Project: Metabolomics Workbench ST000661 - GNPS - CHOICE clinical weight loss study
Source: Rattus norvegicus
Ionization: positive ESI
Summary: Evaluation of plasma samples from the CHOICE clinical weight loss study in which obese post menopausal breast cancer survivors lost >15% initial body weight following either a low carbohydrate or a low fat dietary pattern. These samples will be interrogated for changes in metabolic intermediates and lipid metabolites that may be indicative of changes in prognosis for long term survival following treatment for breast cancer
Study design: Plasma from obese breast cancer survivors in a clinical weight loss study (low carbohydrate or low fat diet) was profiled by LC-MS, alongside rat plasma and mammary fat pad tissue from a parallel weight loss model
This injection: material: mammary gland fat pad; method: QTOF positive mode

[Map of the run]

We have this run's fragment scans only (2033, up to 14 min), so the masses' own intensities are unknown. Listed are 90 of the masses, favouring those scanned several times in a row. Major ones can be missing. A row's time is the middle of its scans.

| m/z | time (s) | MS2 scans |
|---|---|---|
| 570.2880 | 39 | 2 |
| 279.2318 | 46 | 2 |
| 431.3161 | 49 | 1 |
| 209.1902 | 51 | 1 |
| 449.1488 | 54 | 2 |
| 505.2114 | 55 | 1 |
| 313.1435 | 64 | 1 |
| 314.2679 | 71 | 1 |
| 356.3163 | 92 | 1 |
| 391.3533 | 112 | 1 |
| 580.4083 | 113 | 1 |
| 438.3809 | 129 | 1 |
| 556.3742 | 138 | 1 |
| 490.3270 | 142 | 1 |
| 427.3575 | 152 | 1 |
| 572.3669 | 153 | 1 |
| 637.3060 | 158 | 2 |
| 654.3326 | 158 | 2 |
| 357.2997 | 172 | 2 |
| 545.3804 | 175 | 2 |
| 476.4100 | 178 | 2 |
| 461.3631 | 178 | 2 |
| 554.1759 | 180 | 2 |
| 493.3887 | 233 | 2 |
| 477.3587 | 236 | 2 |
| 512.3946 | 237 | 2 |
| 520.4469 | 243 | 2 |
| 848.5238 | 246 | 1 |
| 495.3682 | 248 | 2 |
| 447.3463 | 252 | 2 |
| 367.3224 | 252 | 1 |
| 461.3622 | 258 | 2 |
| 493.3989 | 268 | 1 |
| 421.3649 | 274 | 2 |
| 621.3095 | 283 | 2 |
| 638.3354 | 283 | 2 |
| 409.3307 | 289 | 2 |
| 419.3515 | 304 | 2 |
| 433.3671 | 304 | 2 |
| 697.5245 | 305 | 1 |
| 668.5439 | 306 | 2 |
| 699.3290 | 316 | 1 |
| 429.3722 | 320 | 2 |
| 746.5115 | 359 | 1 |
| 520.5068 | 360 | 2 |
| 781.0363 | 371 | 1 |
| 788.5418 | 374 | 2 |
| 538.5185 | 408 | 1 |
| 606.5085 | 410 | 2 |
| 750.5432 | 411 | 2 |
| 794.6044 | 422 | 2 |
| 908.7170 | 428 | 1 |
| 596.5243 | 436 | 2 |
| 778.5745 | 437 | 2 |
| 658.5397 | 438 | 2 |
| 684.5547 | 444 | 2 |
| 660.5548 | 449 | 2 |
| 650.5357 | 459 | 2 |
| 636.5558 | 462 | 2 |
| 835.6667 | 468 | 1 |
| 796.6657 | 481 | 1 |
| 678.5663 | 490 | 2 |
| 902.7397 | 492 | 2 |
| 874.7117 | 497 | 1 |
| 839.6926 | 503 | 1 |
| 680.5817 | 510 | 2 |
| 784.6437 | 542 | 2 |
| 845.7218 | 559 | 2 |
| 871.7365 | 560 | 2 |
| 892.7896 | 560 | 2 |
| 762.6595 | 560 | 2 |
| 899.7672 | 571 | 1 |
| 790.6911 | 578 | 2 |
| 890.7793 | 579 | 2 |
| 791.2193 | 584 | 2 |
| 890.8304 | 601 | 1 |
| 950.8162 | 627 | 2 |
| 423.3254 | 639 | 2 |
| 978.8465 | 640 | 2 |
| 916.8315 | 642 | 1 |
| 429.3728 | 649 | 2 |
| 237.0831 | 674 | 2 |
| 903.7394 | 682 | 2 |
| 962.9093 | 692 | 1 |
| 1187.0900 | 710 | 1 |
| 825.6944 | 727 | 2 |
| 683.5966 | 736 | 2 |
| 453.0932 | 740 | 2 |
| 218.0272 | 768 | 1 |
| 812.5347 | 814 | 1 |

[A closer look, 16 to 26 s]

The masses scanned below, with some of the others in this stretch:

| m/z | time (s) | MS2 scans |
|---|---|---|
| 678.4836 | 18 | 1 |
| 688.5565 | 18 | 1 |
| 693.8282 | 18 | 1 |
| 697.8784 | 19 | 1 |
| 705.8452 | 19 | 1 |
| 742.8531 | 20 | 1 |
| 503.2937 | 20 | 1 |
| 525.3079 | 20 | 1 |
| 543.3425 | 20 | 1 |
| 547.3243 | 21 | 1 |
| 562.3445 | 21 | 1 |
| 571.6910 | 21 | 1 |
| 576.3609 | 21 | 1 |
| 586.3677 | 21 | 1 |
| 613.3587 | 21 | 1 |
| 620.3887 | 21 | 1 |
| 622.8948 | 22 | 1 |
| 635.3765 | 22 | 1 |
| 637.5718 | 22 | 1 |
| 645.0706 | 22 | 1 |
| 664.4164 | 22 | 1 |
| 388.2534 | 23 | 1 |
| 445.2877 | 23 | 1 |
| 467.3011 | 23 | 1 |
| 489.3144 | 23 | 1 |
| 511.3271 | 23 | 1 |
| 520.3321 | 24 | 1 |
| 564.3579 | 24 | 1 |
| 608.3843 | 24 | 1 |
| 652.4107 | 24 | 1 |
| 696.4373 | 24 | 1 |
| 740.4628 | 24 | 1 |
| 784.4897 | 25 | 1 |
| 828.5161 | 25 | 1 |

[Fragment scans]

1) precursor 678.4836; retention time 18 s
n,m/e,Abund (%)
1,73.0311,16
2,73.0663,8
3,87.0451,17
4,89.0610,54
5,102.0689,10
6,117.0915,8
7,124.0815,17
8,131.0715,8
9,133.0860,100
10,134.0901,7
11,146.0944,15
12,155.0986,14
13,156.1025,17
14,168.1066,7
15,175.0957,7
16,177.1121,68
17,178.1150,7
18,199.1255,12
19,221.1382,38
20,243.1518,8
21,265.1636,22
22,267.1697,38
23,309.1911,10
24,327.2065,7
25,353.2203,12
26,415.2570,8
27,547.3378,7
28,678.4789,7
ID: Low-mass fragments fit 156.1025 C8H14NO2+, 131.0715 C6H11O3+, 117.0915 C6H13O2+, 87.0451 C4H7O2+.

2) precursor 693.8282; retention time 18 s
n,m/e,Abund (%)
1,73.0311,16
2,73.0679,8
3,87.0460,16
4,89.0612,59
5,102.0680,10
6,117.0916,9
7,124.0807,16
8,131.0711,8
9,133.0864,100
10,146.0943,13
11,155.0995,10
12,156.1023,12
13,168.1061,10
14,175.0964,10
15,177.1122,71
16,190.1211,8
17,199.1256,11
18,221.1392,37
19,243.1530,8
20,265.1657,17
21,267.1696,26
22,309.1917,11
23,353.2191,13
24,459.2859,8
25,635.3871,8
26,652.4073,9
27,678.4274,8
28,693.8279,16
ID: Low-mass fragments fit 131.0711 C6H11O3+, 117.0916 C6H13O2+.

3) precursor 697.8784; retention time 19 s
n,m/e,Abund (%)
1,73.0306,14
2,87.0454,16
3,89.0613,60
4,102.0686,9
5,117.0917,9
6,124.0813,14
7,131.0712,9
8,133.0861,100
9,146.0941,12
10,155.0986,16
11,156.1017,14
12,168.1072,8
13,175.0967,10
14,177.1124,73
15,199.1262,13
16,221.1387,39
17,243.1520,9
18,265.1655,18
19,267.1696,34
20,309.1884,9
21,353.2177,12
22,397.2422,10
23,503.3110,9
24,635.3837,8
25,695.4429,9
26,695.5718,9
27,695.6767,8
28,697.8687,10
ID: Low-mass fragments fit 131.0712 C6H11O3+, 117.0917 C6H13O2+.

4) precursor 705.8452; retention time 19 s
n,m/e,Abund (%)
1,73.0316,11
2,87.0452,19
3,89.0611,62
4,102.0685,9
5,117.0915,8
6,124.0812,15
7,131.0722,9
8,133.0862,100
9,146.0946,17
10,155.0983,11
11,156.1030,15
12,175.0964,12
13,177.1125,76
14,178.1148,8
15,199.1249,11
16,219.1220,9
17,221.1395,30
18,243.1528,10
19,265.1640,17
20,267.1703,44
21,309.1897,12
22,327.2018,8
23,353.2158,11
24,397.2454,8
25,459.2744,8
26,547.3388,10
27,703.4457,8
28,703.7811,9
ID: Low-mass fragments fit 156.1030 C8H14NO2+, 87.0452 C4H7O2+.

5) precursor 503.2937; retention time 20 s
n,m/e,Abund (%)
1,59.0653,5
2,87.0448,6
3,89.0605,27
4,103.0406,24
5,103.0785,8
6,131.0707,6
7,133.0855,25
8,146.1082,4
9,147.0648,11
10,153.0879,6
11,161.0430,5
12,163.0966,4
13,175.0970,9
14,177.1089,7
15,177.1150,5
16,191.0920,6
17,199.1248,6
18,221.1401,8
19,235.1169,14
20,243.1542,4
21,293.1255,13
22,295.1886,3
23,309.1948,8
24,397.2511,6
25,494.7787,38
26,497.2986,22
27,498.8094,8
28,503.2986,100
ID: Low-mass fragments fit 89.0605 C4H9O2+, 87.0448 C4H7O2+. Often a marker: 89.0605 (polyethylene glycol unit); isomers are possible.

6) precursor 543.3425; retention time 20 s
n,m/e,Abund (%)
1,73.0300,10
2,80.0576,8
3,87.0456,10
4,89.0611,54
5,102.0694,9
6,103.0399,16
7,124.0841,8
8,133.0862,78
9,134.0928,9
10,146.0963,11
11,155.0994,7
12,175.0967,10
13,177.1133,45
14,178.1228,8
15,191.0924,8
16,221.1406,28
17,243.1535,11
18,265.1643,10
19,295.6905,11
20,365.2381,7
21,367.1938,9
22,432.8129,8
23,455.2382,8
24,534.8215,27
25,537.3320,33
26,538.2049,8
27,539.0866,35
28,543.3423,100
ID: Low-mass fragments fit 146.0963 C10H12N+, 103.0399 C4H7O3+.

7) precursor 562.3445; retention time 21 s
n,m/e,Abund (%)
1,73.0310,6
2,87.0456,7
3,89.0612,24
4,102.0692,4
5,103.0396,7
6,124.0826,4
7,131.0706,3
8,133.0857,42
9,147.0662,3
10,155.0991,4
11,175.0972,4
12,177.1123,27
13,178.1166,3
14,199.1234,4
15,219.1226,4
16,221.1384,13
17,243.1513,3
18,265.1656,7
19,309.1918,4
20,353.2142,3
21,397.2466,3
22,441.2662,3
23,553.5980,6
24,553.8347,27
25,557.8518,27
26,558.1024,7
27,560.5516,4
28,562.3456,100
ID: Best ion formula, uncertain: C24H52NO13+.

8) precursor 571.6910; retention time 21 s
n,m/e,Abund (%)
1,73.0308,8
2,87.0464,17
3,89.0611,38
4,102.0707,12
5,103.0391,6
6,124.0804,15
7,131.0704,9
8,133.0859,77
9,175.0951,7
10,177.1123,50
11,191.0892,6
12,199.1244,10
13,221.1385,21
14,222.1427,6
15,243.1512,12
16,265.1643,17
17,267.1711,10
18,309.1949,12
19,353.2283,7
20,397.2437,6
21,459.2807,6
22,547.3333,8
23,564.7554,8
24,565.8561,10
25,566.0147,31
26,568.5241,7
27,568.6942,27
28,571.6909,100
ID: Low-mass fragments fit 103.0391 C4H7O3+.

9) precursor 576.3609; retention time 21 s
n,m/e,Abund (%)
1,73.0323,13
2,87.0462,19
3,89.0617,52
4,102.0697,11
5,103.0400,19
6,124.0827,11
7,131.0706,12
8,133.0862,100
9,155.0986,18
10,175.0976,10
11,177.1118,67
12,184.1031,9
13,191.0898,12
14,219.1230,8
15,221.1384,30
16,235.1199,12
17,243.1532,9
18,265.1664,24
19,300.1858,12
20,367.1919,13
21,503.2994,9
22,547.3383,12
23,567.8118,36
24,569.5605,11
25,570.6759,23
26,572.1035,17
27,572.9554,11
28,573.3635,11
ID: Best ion formula, uncertain: C25H54NO13+. This spectrum alone may not be enough to confirm it.

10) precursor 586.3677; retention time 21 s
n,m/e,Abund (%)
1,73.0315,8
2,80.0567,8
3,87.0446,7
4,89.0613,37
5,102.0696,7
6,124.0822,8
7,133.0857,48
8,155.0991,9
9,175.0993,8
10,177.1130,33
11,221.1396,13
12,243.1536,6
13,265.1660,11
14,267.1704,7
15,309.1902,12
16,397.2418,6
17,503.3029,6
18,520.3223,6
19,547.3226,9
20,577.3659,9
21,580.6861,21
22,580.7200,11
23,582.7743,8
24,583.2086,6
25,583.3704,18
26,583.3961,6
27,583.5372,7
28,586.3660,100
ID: Low-mass fragments fit 87.0446 C4H7O2+.

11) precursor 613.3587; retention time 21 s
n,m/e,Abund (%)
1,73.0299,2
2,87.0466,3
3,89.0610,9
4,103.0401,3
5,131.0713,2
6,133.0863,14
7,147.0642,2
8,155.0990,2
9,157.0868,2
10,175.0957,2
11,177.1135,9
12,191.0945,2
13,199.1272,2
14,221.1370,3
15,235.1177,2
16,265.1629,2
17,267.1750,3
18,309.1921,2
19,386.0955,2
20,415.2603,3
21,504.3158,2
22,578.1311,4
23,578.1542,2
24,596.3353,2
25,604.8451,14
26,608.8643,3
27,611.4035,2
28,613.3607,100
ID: Precursor loses NH3 to 596.3353. Low-mass fragments fit 157.0868 C8H13O3+, 131.0713 C6H11O3+, 103.0401 C4H7O3+, 89.0610 C4H9O2+. Often a marker: 89.0610 (polyethylene glycol unit); isomers are possible.

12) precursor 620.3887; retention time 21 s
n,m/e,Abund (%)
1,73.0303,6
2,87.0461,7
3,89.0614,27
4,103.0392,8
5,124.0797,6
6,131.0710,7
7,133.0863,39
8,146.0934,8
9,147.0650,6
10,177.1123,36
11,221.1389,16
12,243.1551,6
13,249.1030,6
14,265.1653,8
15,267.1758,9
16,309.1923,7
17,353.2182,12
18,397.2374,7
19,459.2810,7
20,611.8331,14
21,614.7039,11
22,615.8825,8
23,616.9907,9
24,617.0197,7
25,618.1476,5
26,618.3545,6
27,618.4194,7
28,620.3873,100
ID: Low-mass fragments fit 131.0710 C6H11O3+, 103.0392 C4H7O3+.

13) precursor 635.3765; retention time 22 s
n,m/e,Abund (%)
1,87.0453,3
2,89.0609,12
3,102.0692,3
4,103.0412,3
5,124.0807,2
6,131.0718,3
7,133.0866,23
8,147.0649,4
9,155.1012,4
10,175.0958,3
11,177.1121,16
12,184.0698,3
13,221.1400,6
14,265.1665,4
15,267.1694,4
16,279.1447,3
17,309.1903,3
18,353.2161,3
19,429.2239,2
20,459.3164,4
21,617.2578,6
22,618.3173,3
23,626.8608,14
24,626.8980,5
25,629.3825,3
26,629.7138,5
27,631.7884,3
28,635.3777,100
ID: Low-mass fragments fit 133.0866 C6H13O3+, 89.0609 C4H9O2+, 87.0453 C4H7O2+. Often a marker: 133.0866 (polyethylene glycol unit), 89.0609 (polyethylene glycol unit); isomers are possible.

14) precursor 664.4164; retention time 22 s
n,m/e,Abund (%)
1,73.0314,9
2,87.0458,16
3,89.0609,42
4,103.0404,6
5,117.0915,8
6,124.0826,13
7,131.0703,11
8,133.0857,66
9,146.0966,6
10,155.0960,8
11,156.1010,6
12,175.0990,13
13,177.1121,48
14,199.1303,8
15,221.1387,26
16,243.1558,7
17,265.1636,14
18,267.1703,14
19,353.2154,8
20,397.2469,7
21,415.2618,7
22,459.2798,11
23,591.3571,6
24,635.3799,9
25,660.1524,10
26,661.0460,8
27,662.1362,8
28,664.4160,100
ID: Low-mass fragments fit 146.0966 C10H12N+, 89.0609 C4H9O2+. Often a marker: 89.0609 (polyethylene glycol unit); isomers are possible.

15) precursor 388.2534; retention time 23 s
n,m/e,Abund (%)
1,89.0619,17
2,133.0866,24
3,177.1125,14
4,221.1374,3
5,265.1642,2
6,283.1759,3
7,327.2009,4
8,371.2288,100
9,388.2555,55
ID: Best structure, with high confidence: Octaethylene glycol, OCCOCCOCCOCCOCCOCCOCCOCCO (C16H34O9, [M+NH4]+). Confidence 0.92. Class: Organooxygen compounds.
Annotated peaks:
133.0866: C6H13O3+
177.1125: C8H17O4+
371.2288: C16H35O9+ (NH3 lost)
388.2555: C16H38NO9+ precursor
Candidates for C16H34O9 [M+NH4]+, with the chance of each:
Octaethylene glycol, OCCOCCOCCOCCOCCOCCOCCOCCO 0.92
something else 0.08

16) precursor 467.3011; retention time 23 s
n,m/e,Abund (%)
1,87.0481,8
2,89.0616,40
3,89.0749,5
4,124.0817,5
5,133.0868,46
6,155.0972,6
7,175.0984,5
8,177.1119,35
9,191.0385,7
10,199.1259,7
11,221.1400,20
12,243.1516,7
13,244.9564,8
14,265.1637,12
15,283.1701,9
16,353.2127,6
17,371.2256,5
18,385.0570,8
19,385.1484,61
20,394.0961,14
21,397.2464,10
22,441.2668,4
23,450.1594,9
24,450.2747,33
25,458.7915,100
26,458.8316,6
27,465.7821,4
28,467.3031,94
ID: Precursor loses NH3 to 450.2747. Low-mass fragments fit 133.0868 C6H13O3+. Often a marker: 133.0868 (polyethylene glycol unit); isomers are possible.

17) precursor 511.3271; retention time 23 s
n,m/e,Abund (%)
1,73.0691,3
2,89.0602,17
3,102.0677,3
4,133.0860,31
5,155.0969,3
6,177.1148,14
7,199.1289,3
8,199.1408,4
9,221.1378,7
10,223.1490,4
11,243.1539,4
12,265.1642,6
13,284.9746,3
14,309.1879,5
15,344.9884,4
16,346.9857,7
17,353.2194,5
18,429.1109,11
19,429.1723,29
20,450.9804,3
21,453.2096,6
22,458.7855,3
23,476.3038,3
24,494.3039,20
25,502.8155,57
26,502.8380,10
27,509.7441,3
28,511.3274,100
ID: Precursor loses NH3 to 494.3039. Low-mass fragments fit 89.0602 C4H9O2+. Often a marker: 89.0602 (polyethylene glycol unit); isomers are possible.

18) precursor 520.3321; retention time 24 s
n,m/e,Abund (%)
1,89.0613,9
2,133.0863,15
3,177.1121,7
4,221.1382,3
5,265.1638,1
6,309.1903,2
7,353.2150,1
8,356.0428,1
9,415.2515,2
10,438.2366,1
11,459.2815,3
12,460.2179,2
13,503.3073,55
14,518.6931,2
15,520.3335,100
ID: Likely undecaethylene glycol, OCCOCCOCCOCCOCCOCCOCCOCCOCCOCCOCCO (C22H46O12, [M+NH4]+). Confidence 0.84. Class: Organooxygen compounds.
Annotated peaks:
133.0863: C6H13O3+
177.1121: C8H17O4+
221.1382: C10H21O5+
459.2815: C20H43O11+ (C2H7NO lost)
503.3073: C22H47O12+ (NH3 lost)
520.3335: C22H50NO12+ precursor
Candidates for C22H46O12 [M+NH4]+, with the chance of each:
undecaethylene glycol, OCCOCCOCCOCCOCCOCCOCCOCCOCCOCCOCCO 0.84
something else 0.16

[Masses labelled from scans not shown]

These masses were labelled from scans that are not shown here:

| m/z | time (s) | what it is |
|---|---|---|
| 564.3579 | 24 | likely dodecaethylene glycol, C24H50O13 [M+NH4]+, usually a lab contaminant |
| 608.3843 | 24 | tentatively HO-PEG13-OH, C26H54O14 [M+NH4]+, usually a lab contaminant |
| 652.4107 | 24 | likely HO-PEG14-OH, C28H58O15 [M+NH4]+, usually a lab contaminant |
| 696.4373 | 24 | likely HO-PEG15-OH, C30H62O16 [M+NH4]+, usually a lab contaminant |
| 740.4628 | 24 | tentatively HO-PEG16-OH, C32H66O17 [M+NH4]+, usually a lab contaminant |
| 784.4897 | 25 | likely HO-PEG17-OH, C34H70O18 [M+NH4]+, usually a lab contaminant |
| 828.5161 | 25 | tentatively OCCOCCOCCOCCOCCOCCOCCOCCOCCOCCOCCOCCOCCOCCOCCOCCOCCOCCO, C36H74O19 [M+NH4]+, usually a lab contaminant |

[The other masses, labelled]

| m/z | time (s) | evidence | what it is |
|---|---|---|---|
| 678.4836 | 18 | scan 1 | unknown |
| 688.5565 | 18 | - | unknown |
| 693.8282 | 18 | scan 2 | unknown |
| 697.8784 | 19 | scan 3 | unknown |
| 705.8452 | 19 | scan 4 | unknown |
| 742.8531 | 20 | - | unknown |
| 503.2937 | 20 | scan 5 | unknown |
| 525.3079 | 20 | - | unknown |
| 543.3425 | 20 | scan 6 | unknown |
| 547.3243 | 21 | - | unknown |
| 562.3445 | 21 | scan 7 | tentatively C24H52NO13+ |
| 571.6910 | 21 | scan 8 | unknown |
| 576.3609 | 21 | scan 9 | tentatively C25H54NO13+ |
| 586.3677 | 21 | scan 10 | unknown |
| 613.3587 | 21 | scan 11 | unknown |
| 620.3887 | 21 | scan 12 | unknown |
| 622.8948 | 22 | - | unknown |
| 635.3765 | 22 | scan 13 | unknown |
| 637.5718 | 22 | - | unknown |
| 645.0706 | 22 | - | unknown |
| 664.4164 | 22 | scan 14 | unknown |
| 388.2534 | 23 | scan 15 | Octaethylene glycol, C16H34O9 [M+NH4]+, usually a lab contaminant |
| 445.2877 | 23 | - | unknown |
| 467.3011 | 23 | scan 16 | unknown |
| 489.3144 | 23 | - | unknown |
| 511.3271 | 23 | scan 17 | unknown |
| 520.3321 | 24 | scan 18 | likely undecaethylene glycol, C22H46O12 [M+NH4]+, usually a lab contaminant |